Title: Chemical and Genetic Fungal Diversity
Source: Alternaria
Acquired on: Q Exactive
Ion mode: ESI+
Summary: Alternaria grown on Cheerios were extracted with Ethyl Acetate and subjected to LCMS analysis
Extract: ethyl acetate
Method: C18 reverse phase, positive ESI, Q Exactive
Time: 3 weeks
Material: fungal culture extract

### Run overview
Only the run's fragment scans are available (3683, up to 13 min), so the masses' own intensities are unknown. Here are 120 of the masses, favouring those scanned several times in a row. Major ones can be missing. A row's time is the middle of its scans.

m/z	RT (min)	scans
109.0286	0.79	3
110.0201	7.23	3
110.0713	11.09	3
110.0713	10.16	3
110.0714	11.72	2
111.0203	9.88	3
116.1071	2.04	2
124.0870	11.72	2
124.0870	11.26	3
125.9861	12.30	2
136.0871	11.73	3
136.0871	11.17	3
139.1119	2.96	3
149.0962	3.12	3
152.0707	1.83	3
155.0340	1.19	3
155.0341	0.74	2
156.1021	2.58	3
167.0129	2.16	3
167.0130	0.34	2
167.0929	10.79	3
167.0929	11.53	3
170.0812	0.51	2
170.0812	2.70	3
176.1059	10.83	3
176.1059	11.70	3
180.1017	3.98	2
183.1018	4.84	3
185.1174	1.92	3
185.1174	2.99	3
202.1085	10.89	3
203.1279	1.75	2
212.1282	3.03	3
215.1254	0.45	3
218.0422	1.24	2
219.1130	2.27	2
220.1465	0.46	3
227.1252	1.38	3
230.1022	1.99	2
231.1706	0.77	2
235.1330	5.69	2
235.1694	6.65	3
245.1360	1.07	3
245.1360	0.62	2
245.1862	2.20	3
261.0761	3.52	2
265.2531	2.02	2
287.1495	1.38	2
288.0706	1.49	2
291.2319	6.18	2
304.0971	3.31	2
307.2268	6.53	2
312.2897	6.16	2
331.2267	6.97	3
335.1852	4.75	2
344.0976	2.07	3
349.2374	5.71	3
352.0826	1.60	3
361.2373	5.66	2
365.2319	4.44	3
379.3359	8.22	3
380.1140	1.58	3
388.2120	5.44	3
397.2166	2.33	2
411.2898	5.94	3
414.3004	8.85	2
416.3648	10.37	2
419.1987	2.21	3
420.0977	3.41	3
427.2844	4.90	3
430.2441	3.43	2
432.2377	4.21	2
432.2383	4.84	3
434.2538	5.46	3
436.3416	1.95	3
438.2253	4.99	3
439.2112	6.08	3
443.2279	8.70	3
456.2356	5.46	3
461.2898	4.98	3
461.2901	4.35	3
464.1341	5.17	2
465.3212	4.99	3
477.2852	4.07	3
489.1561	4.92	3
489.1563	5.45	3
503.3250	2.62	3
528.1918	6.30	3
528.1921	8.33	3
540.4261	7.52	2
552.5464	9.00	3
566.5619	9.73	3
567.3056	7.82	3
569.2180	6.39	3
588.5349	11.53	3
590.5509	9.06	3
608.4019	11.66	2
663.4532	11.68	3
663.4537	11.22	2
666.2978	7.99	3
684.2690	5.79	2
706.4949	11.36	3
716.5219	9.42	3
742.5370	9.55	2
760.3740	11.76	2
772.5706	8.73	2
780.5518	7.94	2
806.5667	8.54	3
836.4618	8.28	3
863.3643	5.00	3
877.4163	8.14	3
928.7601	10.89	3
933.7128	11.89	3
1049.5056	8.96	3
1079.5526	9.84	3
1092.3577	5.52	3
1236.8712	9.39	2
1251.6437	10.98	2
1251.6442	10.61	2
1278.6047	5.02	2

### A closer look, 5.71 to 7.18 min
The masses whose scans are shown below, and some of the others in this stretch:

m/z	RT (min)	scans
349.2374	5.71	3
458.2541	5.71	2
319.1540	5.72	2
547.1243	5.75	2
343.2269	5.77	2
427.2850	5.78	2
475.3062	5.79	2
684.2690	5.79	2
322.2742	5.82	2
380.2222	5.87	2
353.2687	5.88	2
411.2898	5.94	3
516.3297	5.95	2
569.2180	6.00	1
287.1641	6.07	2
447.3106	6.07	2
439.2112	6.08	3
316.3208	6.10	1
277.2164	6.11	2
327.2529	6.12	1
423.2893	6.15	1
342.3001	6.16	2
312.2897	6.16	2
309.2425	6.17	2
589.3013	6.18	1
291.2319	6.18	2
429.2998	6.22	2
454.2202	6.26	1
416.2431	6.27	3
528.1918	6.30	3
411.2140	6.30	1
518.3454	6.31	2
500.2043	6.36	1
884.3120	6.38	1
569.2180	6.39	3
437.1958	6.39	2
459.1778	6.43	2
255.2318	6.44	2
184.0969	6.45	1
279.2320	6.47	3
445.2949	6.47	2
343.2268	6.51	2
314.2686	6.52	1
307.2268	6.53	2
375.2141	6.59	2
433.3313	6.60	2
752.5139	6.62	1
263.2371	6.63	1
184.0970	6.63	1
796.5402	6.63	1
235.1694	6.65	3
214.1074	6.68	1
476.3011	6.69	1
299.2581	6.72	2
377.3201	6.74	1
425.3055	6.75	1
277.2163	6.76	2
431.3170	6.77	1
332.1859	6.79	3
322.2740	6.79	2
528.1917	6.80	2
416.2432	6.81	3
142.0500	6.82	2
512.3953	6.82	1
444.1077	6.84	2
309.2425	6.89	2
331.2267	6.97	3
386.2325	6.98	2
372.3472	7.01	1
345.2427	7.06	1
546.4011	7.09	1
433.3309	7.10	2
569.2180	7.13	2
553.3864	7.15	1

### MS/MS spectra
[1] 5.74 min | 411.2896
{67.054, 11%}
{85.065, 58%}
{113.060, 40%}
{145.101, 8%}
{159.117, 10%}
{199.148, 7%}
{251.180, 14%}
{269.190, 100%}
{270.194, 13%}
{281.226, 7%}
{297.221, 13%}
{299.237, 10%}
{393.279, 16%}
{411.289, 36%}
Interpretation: Ion formula C27H39O3+; adduct and structure open. Class: Steroids and steroid derivatives.

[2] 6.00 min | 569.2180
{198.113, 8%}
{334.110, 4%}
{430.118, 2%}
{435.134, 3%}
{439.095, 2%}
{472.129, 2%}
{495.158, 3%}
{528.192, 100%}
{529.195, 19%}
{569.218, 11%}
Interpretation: Tentative composition C31H27FN8NaO+. Another ion of the same compound would help confirm this.

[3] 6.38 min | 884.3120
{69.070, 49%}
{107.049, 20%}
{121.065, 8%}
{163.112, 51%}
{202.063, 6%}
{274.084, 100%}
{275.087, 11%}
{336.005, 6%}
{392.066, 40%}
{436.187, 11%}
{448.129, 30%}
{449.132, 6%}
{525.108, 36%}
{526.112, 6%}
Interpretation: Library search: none. No confident formula. Small ions: 163.112 C11H15O+, 121.065 C8H9O+, 107.049 C7H7O+, 69.070 C5H9+.

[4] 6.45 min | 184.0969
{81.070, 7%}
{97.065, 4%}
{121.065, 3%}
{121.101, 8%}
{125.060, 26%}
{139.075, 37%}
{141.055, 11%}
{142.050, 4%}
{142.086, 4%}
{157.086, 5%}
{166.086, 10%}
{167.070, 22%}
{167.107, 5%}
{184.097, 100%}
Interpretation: C9H14NO3+; most likely C9H13NO3 as [M+H]+. No structure assigned.
Ranked candidates for C9H13NO3 [M+H]+: 3-Aipta, CC(=O)C1=C(O)C(C(C)C)NC1=O (0.20); something else (0.80)

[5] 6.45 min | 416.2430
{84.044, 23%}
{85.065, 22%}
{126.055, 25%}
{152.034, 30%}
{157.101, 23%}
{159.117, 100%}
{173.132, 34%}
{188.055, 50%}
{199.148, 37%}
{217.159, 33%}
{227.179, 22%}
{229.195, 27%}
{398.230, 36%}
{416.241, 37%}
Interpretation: C24H34NO5+; most likely C24H33NO5 as [M+H]+. No structure assigned.

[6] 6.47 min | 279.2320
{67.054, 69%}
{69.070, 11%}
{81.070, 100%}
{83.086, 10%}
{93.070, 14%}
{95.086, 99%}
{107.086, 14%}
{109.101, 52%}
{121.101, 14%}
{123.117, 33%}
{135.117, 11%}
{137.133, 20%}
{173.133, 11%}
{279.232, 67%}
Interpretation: Ion formula C18H31O2+; adduct and structure open. Class: Fatty Acyls.

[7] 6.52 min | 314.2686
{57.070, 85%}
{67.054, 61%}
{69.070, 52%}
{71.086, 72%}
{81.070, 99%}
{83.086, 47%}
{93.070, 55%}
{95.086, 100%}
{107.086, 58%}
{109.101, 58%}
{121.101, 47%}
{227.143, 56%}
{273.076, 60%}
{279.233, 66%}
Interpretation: C18H36NO3+; most likely C18H32O3 as [M+NH4]+. No structure assigned.

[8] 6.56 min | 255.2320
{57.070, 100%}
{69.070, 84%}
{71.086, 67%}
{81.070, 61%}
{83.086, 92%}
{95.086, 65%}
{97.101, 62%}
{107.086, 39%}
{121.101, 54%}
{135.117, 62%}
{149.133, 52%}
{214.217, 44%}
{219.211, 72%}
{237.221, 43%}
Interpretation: Ion formula C16H31O2+; adduct and structure open. Class: Fatty Acyls.

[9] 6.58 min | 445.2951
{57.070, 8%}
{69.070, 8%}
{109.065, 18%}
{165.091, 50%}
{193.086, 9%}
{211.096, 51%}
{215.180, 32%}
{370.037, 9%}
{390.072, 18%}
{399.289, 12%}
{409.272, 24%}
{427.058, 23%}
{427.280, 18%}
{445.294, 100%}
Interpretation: Ion formula C27H41O5+; adduct and structure open.

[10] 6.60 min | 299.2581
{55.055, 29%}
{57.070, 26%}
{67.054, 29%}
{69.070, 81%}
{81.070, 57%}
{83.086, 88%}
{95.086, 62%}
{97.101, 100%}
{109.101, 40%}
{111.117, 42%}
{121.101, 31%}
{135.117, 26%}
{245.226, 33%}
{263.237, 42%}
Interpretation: Ion formula C18H35O3+; adduct and structure open.

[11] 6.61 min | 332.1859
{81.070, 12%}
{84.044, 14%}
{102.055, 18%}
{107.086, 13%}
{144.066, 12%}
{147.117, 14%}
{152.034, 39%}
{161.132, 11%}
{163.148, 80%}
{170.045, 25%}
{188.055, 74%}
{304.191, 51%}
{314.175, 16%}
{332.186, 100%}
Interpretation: Ion formula C19H26NO4+; adduct and structure open.

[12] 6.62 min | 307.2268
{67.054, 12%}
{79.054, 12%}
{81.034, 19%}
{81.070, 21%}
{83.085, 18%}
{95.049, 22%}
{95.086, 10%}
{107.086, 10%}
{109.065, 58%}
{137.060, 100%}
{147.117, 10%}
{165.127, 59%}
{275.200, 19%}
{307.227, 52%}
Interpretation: Ion formula C19H31O3+; adduct and structure open.

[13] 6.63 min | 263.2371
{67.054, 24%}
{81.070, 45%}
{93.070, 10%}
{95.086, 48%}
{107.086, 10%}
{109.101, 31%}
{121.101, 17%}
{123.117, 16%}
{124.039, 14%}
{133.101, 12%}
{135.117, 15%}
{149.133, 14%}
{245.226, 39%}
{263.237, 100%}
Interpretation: Ion formula C18H31O+; adduct and structure open. Class: Fatty Acyls.

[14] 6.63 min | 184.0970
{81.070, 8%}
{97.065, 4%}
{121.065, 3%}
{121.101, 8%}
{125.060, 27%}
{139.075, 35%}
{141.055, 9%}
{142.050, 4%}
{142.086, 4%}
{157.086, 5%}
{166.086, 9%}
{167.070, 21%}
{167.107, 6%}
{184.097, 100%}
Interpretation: C9H14NO3+; most likely C9H13NO3 as [M+H]+. No structure assigned.
Ranked candidates for C9H13NO3 [M+H]+: 3-Aipta, CC(=O)C1=C(O)C(C(C)C)NC1=O (0.20); something else (0.80)

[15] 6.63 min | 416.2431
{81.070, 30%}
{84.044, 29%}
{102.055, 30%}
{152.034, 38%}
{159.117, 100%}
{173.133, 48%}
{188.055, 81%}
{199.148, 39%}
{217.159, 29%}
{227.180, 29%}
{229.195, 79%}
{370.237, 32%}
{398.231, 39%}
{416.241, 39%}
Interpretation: C24H34NO5+; most likely C24H33NO5 as [M+H]+. No structure assigned.

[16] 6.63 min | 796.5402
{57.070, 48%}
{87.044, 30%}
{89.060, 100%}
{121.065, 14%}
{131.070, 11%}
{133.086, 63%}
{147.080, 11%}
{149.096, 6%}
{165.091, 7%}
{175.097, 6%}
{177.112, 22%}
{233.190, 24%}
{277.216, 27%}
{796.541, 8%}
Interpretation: C40H78NO14+; most likely C40H74O14 as [M+NH4]+. No structure assigned. Class: Benzene and substituted derivatives.
Ranked candidates for C40H74O14 [M+NH4]+: Triton X-100.13, CC(C)(C)CC(C)(C)c1ccc(OCCOCCOCCOCCOCCOCCOCCOCCOCCOCCOCCOCCOCCO)cc1 (0.48); CCCCCCCCc1ccc(OCCOCCOCCOCCOCCOCCOCCOCCOCCOCCOCCOCCOCCO)cc1 (0.15); something else (0.37)

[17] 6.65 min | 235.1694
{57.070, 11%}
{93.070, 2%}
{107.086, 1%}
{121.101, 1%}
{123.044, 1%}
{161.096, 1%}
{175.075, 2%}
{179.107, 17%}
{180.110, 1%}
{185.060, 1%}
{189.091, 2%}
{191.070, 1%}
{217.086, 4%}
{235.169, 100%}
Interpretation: C15H23O2+; most likely C15H22O2 as [M+H]+. No structure assigned.
Ranked candidates for C15H22O2 [M+H]+: 3,5-Ditert-butyl-4-hydroxybenzaldehyde, CC(C)(C)c1cc(C=O)cc(C(C)(C)C)c1O (0.38); 3,5-Di-tert-butylsalicylaldehyde, CC(C)(C)c1cc(C=O)c(O)c(C(C)(C)C)c1 (0.19); 3,5-Di-tert-butylbenzoic acid, CC(C)(C)c1cc(C(=O)O)cc(C(C)(C)C)c1 (0.04); something else (0.39)

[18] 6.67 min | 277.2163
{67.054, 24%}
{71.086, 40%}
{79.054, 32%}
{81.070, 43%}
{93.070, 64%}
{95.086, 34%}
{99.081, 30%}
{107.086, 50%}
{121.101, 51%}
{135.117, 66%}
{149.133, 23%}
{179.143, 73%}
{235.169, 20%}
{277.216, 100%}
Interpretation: Ion formula C18H29O2+; adduct and structure open. Possibly formed in the source.

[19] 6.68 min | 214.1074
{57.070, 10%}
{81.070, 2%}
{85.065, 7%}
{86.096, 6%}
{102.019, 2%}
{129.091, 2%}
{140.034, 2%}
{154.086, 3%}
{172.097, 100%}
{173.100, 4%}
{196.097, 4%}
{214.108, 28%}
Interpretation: Ion formula C10H16NO4+; adduct and structure open.

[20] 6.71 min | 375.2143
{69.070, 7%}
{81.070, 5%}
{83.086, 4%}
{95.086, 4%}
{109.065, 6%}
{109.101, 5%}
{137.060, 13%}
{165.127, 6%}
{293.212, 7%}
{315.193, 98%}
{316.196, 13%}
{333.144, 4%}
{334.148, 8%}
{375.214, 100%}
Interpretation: C20H32NaO5+; most likely C20H32O5 as [M+Na]+. No structure assigned.
Ranked candidates for C20H32O5 [M+Na]+: CC(=O)OC1C(O)C2C(C)(C)CCCC2(C)C2C(=O)CC(C)OC12C (0.10); 4-O-acetyl hygrophorone C12, CCCCCCCCCCCCC(=O)C1(O)C(=O)C=CC1OC(C)=O (0.05); something else (0.85)

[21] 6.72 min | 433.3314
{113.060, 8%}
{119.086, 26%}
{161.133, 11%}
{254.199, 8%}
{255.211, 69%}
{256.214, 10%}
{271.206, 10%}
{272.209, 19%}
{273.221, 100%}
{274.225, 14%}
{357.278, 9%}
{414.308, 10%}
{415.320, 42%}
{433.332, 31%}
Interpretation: C27H45O4+; most likely C27H44O4 as [M+H]+. No structure assigned.

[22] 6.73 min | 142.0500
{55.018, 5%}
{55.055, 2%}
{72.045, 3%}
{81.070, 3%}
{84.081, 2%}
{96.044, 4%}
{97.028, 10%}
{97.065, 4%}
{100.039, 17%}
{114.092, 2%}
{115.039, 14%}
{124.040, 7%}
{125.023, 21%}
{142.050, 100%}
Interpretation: Ion formula C6H8NO3+; adduct and structure open.

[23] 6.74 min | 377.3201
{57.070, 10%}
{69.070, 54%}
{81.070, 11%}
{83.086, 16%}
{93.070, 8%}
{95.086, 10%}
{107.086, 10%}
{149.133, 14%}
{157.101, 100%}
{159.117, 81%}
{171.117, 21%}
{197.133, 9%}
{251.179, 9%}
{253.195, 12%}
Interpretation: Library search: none. Formula candidates: C28H41+ 0.86. Small ions: 171.117 C13H15+, 159.117 C12H15+, 157.101 C12H13+, 83.086 C6H11+, 69.070 C5H9+.

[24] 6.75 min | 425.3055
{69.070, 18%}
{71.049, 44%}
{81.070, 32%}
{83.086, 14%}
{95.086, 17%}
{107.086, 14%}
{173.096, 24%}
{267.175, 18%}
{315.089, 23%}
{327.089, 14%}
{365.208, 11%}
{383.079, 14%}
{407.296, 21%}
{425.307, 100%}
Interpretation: Tentative composition C28H41O3+.

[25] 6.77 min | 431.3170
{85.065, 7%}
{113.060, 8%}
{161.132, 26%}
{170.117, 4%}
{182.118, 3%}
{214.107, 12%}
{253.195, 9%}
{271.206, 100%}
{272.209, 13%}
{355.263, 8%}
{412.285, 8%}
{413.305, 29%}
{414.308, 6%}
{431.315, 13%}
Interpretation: C27H43O4+; most likely C27H42O4 as [M+H]+. No structure assigned. Class: Steroids and steroid derivatives.

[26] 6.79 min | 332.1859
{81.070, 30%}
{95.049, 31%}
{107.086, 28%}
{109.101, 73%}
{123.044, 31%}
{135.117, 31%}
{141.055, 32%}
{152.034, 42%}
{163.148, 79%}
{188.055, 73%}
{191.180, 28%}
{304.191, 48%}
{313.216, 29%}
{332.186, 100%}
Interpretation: Ion formula C19H26NO4+; adduct and structure open.

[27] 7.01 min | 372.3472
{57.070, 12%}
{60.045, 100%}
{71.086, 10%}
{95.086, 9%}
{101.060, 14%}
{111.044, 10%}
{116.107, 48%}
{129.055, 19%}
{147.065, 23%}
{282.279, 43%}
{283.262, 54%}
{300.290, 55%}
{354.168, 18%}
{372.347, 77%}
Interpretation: C22H46NO3+; most likely C22H45NO3 as [M+H]+. No structure assigned.

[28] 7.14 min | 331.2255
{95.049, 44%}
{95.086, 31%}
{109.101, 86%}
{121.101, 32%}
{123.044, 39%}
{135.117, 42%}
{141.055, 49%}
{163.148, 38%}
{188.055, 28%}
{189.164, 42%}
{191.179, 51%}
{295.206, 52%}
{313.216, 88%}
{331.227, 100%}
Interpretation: C21H31O3+; most likely C21H30O3 as [M+H]+. No structure assigned. Class: Prenol lipids.

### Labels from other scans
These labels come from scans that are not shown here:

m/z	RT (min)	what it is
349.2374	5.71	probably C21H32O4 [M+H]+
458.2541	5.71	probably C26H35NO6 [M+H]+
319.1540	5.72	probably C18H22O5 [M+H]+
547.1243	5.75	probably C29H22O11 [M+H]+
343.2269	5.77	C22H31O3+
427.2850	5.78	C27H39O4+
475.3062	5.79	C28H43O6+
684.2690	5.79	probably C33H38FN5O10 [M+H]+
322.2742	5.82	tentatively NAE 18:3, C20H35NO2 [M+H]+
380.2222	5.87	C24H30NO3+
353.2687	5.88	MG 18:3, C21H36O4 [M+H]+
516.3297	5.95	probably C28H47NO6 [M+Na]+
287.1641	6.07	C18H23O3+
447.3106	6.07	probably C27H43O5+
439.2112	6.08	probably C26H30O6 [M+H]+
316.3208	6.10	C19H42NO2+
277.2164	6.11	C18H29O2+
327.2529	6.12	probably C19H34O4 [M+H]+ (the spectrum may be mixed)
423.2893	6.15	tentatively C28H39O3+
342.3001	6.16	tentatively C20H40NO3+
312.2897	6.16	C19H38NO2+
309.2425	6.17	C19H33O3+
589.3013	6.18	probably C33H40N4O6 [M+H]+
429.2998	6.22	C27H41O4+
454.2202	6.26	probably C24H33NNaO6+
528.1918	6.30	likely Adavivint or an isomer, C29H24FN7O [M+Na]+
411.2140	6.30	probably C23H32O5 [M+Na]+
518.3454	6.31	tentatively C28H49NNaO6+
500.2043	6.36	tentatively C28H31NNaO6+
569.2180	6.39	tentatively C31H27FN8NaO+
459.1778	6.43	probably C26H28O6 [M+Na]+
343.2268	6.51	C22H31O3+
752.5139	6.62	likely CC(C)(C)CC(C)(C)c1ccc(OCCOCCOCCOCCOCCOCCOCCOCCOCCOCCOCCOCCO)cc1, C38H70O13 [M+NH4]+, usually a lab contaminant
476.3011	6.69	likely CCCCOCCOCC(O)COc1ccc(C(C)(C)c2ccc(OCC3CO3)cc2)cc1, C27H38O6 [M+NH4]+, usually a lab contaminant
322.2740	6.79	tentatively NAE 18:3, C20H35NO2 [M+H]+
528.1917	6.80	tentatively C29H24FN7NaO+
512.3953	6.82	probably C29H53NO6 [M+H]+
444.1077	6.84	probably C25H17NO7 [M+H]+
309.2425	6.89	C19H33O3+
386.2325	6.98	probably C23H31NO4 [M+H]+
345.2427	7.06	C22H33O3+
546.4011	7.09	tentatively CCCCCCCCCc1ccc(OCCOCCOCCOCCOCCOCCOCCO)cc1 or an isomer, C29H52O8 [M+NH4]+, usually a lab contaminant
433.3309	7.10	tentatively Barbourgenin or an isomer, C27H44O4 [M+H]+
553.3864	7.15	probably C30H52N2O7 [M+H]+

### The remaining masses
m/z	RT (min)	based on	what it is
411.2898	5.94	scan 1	C27H39O3+
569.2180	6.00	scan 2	tentatively C31H27FN8NaO+
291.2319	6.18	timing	probably [M+H-2H2O]+ of the molecule that gives 327.2529 (C19H34O4)
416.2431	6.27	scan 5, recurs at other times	probably C24H33NO5 [M+H]+ (perhaps background, or a peak's tail)
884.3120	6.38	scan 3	not assigned
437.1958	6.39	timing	probably [M+H]+ of the molecule that gives 459.1778 (C26H28O6)
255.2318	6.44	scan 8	C16H31O2+
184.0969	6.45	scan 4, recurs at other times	probably C9H13NO3 [M+H]+ (perhaps background, or a peak's tail)
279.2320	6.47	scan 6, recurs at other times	C18H31O2+ (perhaps background, or a peak's tail)
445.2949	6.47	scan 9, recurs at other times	C27H41O5+ (perhaps background, or a peak's tail)
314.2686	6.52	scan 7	probably C18H32O3 [M+NH4]+
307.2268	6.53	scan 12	C19H31O3+
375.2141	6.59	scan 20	probably C20H32O5 [M+Na]+
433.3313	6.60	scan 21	probably C27H44O4 [M+H]+
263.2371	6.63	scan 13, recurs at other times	C18H31O+ (perhaps background, or a peak's tail)
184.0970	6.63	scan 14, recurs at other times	probably C9H13NO3 [M+H]+ (perhaps background, or a peak's tail)
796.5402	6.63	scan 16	probably C40H74O14 [M+NH4]+
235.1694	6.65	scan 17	probably C15H22O2 [M+H]+
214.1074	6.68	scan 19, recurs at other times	C10H16NO4+ (perhaps background, or a peak's tail)
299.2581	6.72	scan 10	C18H35O3+
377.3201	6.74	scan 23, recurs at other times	not assigned (perhaps background, or a peak's tail)
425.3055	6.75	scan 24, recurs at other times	tentatively C28H41O3+ (perhaps background, or a peak's tail)
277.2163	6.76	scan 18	C18H29O2+
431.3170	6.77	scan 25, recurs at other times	probably C27H42O4 [M+H]+ (perhaps background, or a peak's tail)
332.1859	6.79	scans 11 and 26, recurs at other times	C19H26NO4+ (perhaps background, or a peak's tail)
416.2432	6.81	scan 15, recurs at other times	probably C24H33NO5 [M+H]+ (perhaps background, or a peak's tail)
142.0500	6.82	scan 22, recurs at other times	C6H8NO3+ (perhaps background, or a peak's tail)
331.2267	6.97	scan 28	probably C21H30O3 [M+H]+
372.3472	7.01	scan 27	probably C22H45NO3 [M+H]+
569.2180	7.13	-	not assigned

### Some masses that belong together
- At 6.12 min, 2 masses probably come from one molecule, C19H34O4: 327.2529 [M+H]+ and 291.2319 [M+H-2H2O]+.
- At 6.43 min, 2 masses probably come from one molecule, C26H28O6: 459.1778 [M+Na]+ and 437.1958 [M+H]+.